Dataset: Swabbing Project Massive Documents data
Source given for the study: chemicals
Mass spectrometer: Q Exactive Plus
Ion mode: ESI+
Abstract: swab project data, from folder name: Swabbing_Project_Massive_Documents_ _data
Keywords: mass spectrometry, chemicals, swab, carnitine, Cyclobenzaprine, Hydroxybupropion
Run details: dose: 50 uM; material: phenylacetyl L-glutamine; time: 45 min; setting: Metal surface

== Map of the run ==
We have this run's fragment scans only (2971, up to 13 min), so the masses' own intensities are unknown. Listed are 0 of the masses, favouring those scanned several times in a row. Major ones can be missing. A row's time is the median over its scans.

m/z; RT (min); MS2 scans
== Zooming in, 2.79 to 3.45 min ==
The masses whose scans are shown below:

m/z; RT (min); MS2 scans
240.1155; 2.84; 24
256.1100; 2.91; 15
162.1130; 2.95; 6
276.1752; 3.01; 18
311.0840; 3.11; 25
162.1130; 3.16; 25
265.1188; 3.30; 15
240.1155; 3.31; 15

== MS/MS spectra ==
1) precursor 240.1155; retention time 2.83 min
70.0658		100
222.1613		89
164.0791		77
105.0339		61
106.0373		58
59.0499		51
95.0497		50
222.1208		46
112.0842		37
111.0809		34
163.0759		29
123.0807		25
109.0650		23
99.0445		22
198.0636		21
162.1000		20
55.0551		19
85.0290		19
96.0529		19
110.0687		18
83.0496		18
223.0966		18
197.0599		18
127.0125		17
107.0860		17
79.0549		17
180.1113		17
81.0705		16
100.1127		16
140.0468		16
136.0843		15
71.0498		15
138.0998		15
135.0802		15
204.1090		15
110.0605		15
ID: Small ions: 107.0860 C8H11+, 79.0549 C6H7+, 70.0658 C4H8N+, 59.0499 C3H7O+, 55.0551 C4H7+. No confident formula. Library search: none.

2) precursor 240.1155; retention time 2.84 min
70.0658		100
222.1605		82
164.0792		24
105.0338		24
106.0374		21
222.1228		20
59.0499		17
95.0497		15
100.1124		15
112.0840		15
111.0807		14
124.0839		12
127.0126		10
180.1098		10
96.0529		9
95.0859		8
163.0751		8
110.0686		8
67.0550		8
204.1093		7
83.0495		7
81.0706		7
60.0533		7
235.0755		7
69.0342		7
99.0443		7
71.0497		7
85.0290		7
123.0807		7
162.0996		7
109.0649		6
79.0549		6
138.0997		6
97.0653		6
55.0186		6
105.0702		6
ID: Small ions: 100.1124 C6H14N+, 95.0859 C7H11+, 95.0497 C6H7O+, 70.0658 C4H8N+, 59.0499 C3H7O+. No confident formula. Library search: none.

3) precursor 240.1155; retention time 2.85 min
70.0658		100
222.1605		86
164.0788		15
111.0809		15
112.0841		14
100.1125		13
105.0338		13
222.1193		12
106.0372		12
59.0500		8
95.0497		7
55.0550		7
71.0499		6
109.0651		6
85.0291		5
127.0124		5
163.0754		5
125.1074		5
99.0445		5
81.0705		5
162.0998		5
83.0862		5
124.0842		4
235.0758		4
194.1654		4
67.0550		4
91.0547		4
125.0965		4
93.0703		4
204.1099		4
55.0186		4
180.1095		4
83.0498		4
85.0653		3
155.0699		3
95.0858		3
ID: Small ions: 100.1125 C6H14N+, 71.0499 C4H7O+, 70.0658 C4H8N+, 59.0500 C3H7O+, 55.0550 C4H7+. No confident formula. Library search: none.

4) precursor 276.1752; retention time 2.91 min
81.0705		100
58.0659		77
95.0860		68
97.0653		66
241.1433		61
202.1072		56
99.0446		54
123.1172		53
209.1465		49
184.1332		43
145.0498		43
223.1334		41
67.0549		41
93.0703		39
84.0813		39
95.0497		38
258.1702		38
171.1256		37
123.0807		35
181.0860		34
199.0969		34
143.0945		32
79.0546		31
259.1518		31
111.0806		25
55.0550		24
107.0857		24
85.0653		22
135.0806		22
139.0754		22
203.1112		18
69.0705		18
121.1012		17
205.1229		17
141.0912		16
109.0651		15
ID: Tentative formulas, best first: C20H22N+, score 0.54. If right, neutral C20H21N, [M+H]+. Under C20H22N+: fragment formulas: 123.1172 C9H15+, 95.0860 C7H11+, 93.0703 C7H9+, 81.0705 C6H9+, 67.0549 C5H7+, 58.0659 C3H8N+. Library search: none.

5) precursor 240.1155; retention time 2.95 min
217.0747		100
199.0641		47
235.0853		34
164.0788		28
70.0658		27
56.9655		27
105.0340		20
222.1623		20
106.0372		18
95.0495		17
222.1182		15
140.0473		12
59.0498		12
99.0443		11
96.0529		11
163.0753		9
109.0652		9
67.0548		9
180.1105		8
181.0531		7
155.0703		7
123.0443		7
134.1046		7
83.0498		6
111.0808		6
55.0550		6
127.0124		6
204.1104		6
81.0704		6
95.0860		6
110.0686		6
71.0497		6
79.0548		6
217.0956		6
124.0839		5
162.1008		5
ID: Small ions: 83.0498 C5H7O+, 70.0658 C4H8N+, 67.0548 C5H7+, 59.0498 C3H7O+, 55.0550 C4H7+. No confident formula. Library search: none.

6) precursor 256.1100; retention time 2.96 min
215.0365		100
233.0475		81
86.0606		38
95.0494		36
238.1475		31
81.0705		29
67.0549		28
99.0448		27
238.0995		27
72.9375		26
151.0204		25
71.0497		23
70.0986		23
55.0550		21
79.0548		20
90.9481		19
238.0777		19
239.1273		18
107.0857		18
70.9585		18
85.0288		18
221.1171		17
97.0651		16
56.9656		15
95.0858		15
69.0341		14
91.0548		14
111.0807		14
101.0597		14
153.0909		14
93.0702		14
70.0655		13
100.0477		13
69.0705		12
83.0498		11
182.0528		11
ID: Likely iron adduct ion: FeC10H25O2Na+.

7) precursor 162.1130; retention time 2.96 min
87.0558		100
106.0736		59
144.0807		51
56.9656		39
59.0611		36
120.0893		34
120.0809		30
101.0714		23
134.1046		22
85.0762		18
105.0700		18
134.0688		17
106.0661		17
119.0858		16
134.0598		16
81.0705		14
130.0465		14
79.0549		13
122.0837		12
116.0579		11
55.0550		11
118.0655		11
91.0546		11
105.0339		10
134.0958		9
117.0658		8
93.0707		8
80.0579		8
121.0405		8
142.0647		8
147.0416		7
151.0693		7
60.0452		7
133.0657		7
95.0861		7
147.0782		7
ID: Fragment formulas: 81.0705 C6H9+, 79.0549 C6H7+. Best ion formula, uncertain: C7H16NO3+. Much of the strong signal is not assigned to this ion.

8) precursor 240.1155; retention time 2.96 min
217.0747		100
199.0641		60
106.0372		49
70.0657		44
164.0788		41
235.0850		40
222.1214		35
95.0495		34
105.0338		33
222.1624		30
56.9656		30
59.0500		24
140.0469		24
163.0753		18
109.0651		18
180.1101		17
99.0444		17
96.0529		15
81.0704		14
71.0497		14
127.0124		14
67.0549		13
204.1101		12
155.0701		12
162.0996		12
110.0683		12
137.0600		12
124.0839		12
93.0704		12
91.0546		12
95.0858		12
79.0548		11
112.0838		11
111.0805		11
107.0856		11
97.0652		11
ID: Small ions: 81.0704 C6H9+, 71.0497 C4H7O+, 70.0657 C4H8N+, 67.0549 C5H7+, 59.0500 C3H7O+. No confident formula. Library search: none.

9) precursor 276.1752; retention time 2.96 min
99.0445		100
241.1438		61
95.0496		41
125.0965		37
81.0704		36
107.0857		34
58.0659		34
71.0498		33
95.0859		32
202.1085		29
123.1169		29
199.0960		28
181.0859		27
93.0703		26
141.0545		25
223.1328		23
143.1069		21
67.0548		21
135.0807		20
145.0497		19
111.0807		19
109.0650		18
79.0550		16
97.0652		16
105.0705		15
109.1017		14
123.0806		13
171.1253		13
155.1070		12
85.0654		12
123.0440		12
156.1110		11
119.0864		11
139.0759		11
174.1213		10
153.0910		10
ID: Small ions: 123.1169 C9H15+, 95.0859 C7H11+, 81.0704 C6H9+, 71.0498 C4H7O+, 58.0659 C3H8N+. No confident formula. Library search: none.

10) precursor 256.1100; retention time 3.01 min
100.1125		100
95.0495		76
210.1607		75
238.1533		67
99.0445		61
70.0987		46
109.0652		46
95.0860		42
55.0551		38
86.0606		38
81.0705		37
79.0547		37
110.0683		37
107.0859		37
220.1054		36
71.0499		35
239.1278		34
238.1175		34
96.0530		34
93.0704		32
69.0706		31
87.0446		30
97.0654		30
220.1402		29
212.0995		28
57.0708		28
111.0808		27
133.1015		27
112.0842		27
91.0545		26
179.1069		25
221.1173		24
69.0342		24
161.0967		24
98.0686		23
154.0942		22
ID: Ion C13H19ClNO2+, likely [M+H]+ of C13H18ClNO2; structure open. This scan alone may not settle the call.
Ranked candidates for C13H18ClNO2 [M+H]+: Radafaxine, CC1NC(C)(C)COC1(O)c1cccc(Cl)c1 7% | hydroxybupropion, CC(NC(C)(C)CO)C(=O)c1cccc(Cl)c1 5% | none of these 88%

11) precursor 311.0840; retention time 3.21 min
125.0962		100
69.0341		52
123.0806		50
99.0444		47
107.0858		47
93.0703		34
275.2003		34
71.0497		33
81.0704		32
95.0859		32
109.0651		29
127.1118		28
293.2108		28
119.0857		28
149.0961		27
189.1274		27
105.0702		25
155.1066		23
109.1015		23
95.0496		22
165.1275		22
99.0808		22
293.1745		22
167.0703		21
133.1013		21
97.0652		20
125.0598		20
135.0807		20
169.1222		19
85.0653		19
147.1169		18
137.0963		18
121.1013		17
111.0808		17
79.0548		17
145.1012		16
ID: Small ions: 107.0858 C8H11+, 93.0703 C7H9+, 81.0704 C6H9+, 71.0497 C4H7O+, 69.0341 C4H5O+. Tentative formulas, best first: C19H16ClO2+, score 0.39; C18H16O3P+, score 0.38. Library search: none.

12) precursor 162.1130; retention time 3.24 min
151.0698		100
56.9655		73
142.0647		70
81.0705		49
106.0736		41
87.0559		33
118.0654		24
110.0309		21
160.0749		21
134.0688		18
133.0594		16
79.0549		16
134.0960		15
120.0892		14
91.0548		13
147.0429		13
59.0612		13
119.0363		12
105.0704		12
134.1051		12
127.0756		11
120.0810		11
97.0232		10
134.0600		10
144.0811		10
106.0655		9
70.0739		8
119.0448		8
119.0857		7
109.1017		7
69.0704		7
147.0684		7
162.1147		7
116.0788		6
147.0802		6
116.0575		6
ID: Losses from the precursor: H2O + NH3 to 127.0756. Fragment formulas: 127.0756 C7H11O2+, 91.0548 C7H7+, 81.0705 C6H9+, 79.0549 C6H7+. Best ion formula, uncertain: C7H16NO3+. Much of the strong signal is not assigned to this ion.

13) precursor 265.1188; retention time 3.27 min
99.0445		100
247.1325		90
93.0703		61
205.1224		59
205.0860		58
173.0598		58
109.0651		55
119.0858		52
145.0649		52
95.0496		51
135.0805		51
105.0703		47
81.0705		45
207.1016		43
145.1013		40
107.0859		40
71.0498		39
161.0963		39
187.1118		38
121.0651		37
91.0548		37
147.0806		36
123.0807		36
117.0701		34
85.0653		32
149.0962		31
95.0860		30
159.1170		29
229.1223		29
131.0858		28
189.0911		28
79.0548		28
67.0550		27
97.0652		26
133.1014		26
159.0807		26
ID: Likely Phenylacetylglutamine, NC(=O)CCC(NC(=O)Cc1ccccc1)C(=O)O (C13H16N2O4, [M+H]+). Likely class: Carboxylic acids and derivatives. This scan alone may not settle the call.
Ranked candidates for C13H16N2O4 [M+H]+: Phenylacetylglutamine, NC(=O)CCC(NC(=O)Cc1ccccc1)C(=O)O 73% | (2-phenylacetyl) (2S)-2,5-diamino-5-oxopentanoate, NC(=O)CCC(N)C(=O)OC(=O)Cc1ccccc1 4% | none of these 23%

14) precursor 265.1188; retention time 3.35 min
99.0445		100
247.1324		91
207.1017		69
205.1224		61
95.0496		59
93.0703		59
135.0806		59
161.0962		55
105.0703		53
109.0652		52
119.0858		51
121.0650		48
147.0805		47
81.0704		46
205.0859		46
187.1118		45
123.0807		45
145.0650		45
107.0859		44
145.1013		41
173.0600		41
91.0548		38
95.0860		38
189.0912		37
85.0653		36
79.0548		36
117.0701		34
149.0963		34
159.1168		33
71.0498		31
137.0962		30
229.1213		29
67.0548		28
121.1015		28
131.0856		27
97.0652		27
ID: Likely Phenylacetylglutamine, NC(=O)CCC(NC(=O)Cc1ccccc1)C(=O)O (C13H16N2O4, [M+H]+). Likely class: Carboxylic acids and derivatives. This scan alone may not settle the call.
Ranked candidates for C13H16N2O4 [M+H]+: Phenylacetylglutamine, NC(=O)CCC(NC(=O)Cc1ccccc1)C(=O)O 75% | none of these 25%

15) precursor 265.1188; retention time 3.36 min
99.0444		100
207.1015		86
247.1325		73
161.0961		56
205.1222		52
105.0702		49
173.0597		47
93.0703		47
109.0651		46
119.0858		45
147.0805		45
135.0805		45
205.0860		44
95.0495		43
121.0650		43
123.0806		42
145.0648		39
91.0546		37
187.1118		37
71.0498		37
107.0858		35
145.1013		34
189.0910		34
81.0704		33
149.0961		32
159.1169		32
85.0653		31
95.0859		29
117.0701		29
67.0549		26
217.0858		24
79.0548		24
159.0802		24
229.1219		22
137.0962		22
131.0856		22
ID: Likely Phenylacetylglutamine, NC(=O)CCC(NC(=O)Cc1ccccc1)C(=O)O (C13H16N2O4, [M+H]+). Likely class: Carboxylic acids and derivatives. This scan alone may not settle the call.
Ranked candidates for C13H16N2O4 [M+H]+: Phenylacetylglutamine, NC(=O)CCC(NC(=O)Cc1ccccc1)C(=O)O 75% | none of these 25%

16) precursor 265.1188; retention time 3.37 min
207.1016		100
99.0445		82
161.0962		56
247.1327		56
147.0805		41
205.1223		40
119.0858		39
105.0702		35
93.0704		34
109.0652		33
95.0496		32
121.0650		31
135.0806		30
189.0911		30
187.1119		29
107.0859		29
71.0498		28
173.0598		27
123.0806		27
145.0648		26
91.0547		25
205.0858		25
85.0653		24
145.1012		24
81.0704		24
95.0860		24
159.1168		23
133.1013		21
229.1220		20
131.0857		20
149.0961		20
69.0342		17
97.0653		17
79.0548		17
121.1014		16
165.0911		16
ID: Likely Phenylacetylglutamine, NC(=O)CCC(NC(=O)Cc1ccccc1)C(=O)O (C13H16N2O4, [M+H]+). Likely class: Carboxylic acids and derivatives. This scan alone may not settle the call.
Ranked candidates for C13H16N2O4 [M+H]+: Phenylacetylglutamine, NC(=O)CCC(NC(=O)Cc1ccccc1)C(=O)O 74% | 2-amino-5-oxo-5-[(2-phenylacetyl)amino]pentanoic acid, NC(CCC(=O)NC(=O)Cc1ccccc1)C(=O)O 3% | none of these 23%

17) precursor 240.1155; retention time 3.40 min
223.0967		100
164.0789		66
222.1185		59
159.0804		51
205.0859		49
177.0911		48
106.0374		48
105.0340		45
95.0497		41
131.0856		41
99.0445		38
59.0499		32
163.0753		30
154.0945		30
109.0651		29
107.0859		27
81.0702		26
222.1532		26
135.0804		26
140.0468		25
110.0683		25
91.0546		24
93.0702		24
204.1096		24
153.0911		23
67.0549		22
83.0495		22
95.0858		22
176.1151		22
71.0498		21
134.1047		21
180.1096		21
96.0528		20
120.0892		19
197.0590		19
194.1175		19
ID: Small ions: 131.0856 C10H11+, 107.0859 C8H11+, 95.0497 C6H7O+, 81.0702 C6H9+, 59.0499 C3H7O+. No confident formula. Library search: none.

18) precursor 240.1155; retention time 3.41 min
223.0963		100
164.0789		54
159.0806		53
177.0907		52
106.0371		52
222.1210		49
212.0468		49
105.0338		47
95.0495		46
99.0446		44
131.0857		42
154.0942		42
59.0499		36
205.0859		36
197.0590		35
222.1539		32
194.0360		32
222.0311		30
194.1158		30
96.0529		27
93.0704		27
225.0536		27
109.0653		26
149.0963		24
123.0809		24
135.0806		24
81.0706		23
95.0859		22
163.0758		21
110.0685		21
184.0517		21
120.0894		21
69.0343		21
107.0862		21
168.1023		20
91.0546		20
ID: Losses from the precursor: C4H8 to 184.0517. Small ions: 131.0857 C10H11+, 95.0859 C7H11+, 93.0704 C7H9+, 81.0706 C6H9+, 59.0499 C3H7O+. No confident formula. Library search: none.

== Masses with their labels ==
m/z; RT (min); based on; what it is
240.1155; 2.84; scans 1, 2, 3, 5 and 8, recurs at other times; unlabelled (perhaps background, or a peak's tail)
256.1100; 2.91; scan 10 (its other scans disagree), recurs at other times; probably C13H18ClNO2 [M+H]+ (perhaps background, or a peak's tail)
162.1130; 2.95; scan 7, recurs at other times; tentatively C7H16NO3+ (the spectrum may be mixed) (perhaps background, or a peak's tail)
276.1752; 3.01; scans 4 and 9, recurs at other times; unlabelled (perhaps background, or a peak's tail)
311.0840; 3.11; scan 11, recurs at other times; unlabelled (perhaps background, or a peak's tail)
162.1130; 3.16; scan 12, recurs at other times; tentatively C7H16NO3+ (the spectrum may be mixed) (perhaps background, or a peak's tail)
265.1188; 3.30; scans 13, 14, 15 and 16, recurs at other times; likely Phenylacetylglutamine, C13H16N2O4 [M+H]+ (perhaps background, or a peak's tail)
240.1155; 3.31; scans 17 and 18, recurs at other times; unlabelled (perhaps background, or a peak's tail)